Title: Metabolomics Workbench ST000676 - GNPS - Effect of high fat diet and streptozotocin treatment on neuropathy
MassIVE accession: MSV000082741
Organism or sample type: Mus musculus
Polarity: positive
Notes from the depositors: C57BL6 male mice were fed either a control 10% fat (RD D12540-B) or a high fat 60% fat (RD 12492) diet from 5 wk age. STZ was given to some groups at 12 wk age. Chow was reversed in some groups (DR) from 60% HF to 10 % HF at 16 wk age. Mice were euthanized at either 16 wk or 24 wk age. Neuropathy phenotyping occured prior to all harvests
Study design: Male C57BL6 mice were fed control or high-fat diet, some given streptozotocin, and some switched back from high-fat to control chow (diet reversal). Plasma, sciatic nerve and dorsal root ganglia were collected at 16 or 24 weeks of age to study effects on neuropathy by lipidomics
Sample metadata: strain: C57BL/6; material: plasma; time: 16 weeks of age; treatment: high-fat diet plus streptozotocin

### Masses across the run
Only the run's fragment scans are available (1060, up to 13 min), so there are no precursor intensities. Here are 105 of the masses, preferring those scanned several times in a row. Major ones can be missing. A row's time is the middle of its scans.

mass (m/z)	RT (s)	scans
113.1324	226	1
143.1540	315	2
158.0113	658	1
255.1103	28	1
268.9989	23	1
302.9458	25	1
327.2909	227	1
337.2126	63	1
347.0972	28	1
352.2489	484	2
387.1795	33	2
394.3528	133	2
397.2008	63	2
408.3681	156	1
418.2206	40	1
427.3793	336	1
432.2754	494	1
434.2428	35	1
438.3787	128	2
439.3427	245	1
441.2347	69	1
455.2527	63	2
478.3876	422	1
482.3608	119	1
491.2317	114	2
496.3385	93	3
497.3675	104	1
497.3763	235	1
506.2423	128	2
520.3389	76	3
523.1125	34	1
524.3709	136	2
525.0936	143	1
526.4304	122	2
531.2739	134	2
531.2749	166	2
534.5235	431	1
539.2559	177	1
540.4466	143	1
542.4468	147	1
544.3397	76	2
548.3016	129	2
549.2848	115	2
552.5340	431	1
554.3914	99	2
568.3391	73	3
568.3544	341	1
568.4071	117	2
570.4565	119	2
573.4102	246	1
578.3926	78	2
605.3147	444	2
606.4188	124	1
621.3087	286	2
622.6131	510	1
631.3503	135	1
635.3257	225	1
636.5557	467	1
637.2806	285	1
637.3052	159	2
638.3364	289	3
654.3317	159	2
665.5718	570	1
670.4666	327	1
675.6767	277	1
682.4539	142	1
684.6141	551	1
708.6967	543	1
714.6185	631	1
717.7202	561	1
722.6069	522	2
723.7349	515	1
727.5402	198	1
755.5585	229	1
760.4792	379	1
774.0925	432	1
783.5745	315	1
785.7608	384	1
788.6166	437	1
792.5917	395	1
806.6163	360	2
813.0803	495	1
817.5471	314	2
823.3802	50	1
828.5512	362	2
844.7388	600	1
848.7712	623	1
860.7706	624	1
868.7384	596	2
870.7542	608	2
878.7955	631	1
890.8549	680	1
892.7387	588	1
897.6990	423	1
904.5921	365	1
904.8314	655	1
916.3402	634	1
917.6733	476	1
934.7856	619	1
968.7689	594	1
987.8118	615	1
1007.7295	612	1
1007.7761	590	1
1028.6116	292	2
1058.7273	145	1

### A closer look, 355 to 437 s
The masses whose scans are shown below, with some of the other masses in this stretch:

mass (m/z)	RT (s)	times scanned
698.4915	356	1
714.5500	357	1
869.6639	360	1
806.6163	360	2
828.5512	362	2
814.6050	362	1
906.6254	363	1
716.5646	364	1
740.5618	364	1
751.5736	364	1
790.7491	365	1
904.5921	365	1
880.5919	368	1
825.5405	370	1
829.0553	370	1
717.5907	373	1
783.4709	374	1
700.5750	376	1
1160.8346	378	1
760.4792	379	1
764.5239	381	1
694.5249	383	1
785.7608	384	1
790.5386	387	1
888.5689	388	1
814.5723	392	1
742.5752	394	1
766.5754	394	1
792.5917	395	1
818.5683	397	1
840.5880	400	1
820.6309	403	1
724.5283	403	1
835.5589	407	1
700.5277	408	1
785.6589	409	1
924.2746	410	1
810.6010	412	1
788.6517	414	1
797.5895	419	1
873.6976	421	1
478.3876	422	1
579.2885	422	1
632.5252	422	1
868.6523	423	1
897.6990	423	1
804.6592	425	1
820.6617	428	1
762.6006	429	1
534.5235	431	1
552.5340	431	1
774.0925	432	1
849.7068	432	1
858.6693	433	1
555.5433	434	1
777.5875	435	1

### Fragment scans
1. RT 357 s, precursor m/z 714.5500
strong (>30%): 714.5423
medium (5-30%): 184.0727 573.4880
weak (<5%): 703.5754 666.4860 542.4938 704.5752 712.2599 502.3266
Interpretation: Formula candidates: C38H77NNaO9+ 0.14.

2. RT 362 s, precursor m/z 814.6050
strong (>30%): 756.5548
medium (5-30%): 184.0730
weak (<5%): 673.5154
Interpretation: Best ion formula, uncertain: C47H86NNaO6P+. This ion alone may not settle the call.

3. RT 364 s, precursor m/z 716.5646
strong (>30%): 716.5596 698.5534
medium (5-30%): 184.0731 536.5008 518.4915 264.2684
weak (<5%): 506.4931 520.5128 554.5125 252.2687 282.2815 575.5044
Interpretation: Neutral losses: H2O to 698.5534, C6H12O6 to 536.5008. Formula candidates: C47H74NO4+ 0.39.

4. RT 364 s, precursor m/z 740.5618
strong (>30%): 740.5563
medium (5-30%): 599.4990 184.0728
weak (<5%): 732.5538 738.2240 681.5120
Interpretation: ether phosphatidylcholine; PC O-34:4; C42H78NO7P; [M+H]+.
Peak formulas, by exact mass: 740.5563 = C42H79NO7P+ precursor; 599.4990 = C39H67O4+; 184.0728 = C5H15NO4P+

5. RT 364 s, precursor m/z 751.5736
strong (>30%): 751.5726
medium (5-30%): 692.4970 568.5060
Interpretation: [M+Na]+ of SM 36:2;O2, C41H81N2O6P. (p = 0.90).
Peak formulas, by exact mass: 751.5726 = C41H81N2NaO6P+ precursor; 692.4970 = C38H72NNaO6P+ (loss of C3H9N)

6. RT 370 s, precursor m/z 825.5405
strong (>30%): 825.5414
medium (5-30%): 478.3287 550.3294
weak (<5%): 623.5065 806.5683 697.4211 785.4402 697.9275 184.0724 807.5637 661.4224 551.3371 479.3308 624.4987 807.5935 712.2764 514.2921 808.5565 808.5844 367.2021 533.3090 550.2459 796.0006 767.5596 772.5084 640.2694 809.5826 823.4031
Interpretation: Likely formula C44H74NO10P ([M+NH4]+, ion C44H78N2O10P+). This scan alone may not settle the call. (p = 0.71).
Peak formulas, by exact mass: 825.5414 = C44H78N2O10P+ precursor; 772.5084 = C41H75NO10P+ (loss of C3H3N); 661.4224 = C38H62O7P+ (loss of C6H16N2O3); 550.3294 = C30H49NO6P+; 514.2921 = C26H45NO7P+; 478.3287 = C24H49NO6P+; 184.0724 = C5H15NO4P+

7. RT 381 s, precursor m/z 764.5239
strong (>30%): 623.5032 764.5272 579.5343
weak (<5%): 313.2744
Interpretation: Best ion formula, uncertain: C43H75NO8P+. (p = 0.89). Class: Glycerophospholipids. This scan alone may not settle the call.
Peak formulas, by exact mass: 764.5272 = C43H75NO8P+ precursor; 623.5032 = C41H67O4+ (loss of C2H8NO4P); 579.5343 = C37H71O4+ (loss of C6H4NO4P)

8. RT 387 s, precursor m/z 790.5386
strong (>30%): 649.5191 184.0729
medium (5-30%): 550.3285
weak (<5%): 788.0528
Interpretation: Best ion formula, uncertain: C45H77NO8P+. (p = 0.83). Class: Glycerophospholipids.
Peak formulas, by exact mass: 649.5191 = C43H69O4+ (loss of C2H8NO4P); 550.3285 = C30H49NO6P+; 184.0729 = C5H15NO4P+

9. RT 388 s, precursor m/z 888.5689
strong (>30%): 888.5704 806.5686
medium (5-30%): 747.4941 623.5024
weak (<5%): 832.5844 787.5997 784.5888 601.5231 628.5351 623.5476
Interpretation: Tentatively the lipid PS 42:5 (C48H84NO10P, [M+Na]+). This ion alone may not settle the call. (p = 0.67)

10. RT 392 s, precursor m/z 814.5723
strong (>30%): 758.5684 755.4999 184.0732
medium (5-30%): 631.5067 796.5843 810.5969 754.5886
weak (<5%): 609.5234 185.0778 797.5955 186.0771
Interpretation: Best ion formula, uncertain: C46H82NNaO7P+. (p = 0.80). Class: Glycerophospholipids. This ion alone may not settle the call.
Peak formulas, by exact mass: 755.4999 = C43H73NaO7P+ (loss of C3H9N)

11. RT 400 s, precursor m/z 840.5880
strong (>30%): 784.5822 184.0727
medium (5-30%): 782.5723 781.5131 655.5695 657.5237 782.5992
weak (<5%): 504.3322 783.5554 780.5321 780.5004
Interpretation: Best ion formula, uncertain: C48H84NNaO7P+. This ion alone may not settle the call.

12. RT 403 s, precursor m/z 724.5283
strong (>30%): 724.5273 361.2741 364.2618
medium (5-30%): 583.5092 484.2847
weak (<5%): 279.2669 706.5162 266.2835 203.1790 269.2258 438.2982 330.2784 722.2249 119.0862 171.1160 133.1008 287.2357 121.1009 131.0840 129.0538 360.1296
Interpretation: Tentatively the lipid PE O-36:5 (C41H74NO7P, [M+H]+). (p = 0.59).
Peak formulas, by exact mass: 724.5273 = C41H75NO7P+ precursor; 706.5162 = C41H73NO6P+ (loss of H2O); 583.5092 = C39H67O3+ (loss of C2H8NO4P); 484.2847 = C25H43NO6P+; 361.2741 = C23H37O3+; 279.2669 = C19H35O+; 266.2835 = C18H36N+; 203.1790 = C15H23+

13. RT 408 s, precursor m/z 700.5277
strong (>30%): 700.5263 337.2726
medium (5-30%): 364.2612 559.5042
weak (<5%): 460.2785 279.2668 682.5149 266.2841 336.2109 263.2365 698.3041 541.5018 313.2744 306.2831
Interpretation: Tentatively the lipid PE O-34:3 (C39H74NO7P, [M+H]+). (p = 0.58).
Peak formulas, by exact mass: 700.5263 = C39H75NO7P+ precursor; 559.5042 = C37H67O3+ (loss of C2H8NO4P); 460.2785 = C23H43NO6P+; 337.2726 = C21H37O3+; 279.2668 = C19H35O+

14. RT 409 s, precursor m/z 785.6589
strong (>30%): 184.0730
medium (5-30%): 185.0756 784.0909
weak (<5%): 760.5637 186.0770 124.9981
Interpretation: [M+H]+ of SM 40:2;O2, C45H89N2O6P. (p = 0.91).
Peak formulas, by exact mass: 184.0730 = C5H15NO4P+

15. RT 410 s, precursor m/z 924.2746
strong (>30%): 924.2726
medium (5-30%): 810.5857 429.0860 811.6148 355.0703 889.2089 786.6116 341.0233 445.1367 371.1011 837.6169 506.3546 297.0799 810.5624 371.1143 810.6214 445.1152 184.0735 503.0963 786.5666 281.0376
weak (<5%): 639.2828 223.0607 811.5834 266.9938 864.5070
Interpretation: Likely siloxane background ion. This scan alone may not settle the call. (p = 0.93)

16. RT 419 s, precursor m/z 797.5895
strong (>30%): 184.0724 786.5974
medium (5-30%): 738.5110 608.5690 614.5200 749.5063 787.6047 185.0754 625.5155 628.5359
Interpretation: Best ion formula, uncertain: C45H83NO8P+.

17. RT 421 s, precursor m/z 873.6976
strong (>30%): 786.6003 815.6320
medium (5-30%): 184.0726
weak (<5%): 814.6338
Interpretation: Likely formula C49H94NO8P ([M+NH4]+, ion C49H98N2O8P+). (p = 0.86). Class: Glycerophospholipids.
Peak formulas, by exact mass: 786.6003 = C44H85NO8P+ (loss of C5H13N); 184.0726 = C5H15NO4P+

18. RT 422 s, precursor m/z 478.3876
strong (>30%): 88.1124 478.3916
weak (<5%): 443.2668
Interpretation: Best ion formula, uncertain: C29H52NO4+. (p = 0.59).
Peak formulas, by exact mass: 478.3916 = C29H52NO4+ precursor; 88.1124 = C5H14N+

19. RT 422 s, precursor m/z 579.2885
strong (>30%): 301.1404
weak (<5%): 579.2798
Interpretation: Best ion formula, uncertain: C32H44NaO8+. This scan alone may not settle the call. (p = 0.80).
Peak formulas, by exact mass: 301.1404 = C16H22NaO4+

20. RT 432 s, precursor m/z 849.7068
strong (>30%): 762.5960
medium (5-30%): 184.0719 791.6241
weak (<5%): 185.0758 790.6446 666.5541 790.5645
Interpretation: The ion is C47H98N2O8P+. (p = 0.96).
Peak formulas, by exact mass: 791.6241 = C43H88N2O8P+ (loss of C4H10); 762.5960 = C42H85NO8P+ (loss of C5H13N); 184.0719 = C5H15NO4P+

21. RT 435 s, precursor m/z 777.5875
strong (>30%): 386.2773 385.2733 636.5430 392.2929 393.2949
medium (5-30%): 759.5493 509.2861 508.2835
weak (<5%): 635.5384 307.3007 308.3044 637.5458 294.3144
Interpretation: The ion is C44H82NaO9+. This ion alone may not settle the call. (p = 0.91).
Peak formulas, by exact mass: 393.2949 = C22H42NaO4+; 392.2929 = C24H40O4+•; 386.2773 = C23H39NaO3+•

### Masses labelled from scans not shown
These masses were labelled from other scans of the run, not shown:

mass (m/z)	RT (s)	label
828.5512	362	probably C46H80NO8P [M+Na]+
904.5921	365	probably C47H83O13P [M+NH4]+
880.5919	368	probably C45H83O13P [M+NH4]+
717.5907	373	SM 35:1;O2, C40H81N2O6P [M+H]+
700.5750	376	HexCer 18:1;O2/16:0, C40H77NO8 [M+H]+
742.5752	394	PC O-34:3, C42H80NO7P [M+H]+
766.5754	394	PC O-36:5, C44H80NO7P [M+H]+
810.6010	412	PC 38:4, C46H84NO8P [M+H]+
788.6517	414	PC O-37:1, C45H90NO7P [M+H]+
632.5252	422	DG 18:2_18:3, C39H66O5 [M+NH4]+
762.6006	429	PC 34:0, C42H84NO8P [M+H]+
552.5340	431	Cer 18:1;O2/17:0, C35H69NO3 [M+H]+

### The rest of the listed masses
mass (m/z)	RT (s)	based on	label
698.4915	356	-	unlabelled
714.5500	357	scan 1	unlabelled
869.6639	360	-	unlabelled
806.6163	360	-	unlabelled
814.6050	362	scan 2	tentatively C47H86NNaO6P+
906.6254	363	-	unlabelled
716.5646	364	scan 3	unlabelled
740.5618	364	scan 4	PC O-34:4, C42H78NO7P [M+H]+
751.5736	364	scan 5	SM 36:2;O2, C41H81N2O6P [M+Na]+
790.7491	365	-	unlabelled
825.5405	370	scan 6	probably C44H74NO10P [M+NH4]+
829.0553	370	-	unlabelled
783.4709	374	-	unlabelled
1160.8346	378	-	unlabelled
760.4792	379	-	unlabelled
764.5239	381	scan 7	tentatively C43H75NO8P+
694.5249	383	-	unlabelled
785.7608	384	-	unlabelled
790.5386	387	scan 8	tentatively C45H77NO8P+
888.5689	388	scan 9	tentatively PS 42:5, C48H84NO10P [M+Na]+
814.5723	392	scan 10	tentatively C46H82NNaO7P+
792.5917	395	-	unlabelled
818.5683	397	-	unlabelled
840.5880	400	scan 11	tentatively C48H84NNaO7P+
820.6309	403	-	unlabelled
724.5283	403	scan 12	tentatively PE O-36:5, C41H74NO7P [M+H]+
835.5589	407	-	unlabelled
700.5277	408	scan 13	tentatively PE O-34:3, C39H74NO7P [M+H]+
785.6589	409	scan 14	SM 40:2;O2, C45H89N2O6P [M+H]+
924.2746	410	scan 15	probably a siloxane background ion
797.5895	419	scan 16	perhaps an isotope peak of C45H83NO8P+
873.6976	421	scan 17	probably C49H94NO8P [M+NH4]+
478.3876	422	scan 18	tentatively C29H52NO4+
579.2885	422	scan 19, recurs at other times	tentatively C32H44NaO8+ (perhaps background, or a peak's tail)
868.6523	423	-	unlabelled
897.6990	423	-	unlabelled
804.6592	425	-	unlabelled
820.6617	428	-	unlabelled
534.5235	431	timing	probably [M+H-H2O]+ of the molecule that gives 552.5340 (Cer 18:1;O2/17:0)
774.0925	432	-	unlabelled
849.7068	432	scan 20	C47H98N2O8P+
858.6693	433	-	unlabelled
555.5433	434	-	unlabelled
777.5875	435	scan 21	probably C44H82NaO9+

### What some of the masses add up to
- At 431 s, 2 masses probably come from one molecule, Cer 18:1;O2/17:0 (C35H69NO3): 552.5340 [M+H]+ and 534.5235 [M+H-H2O]+.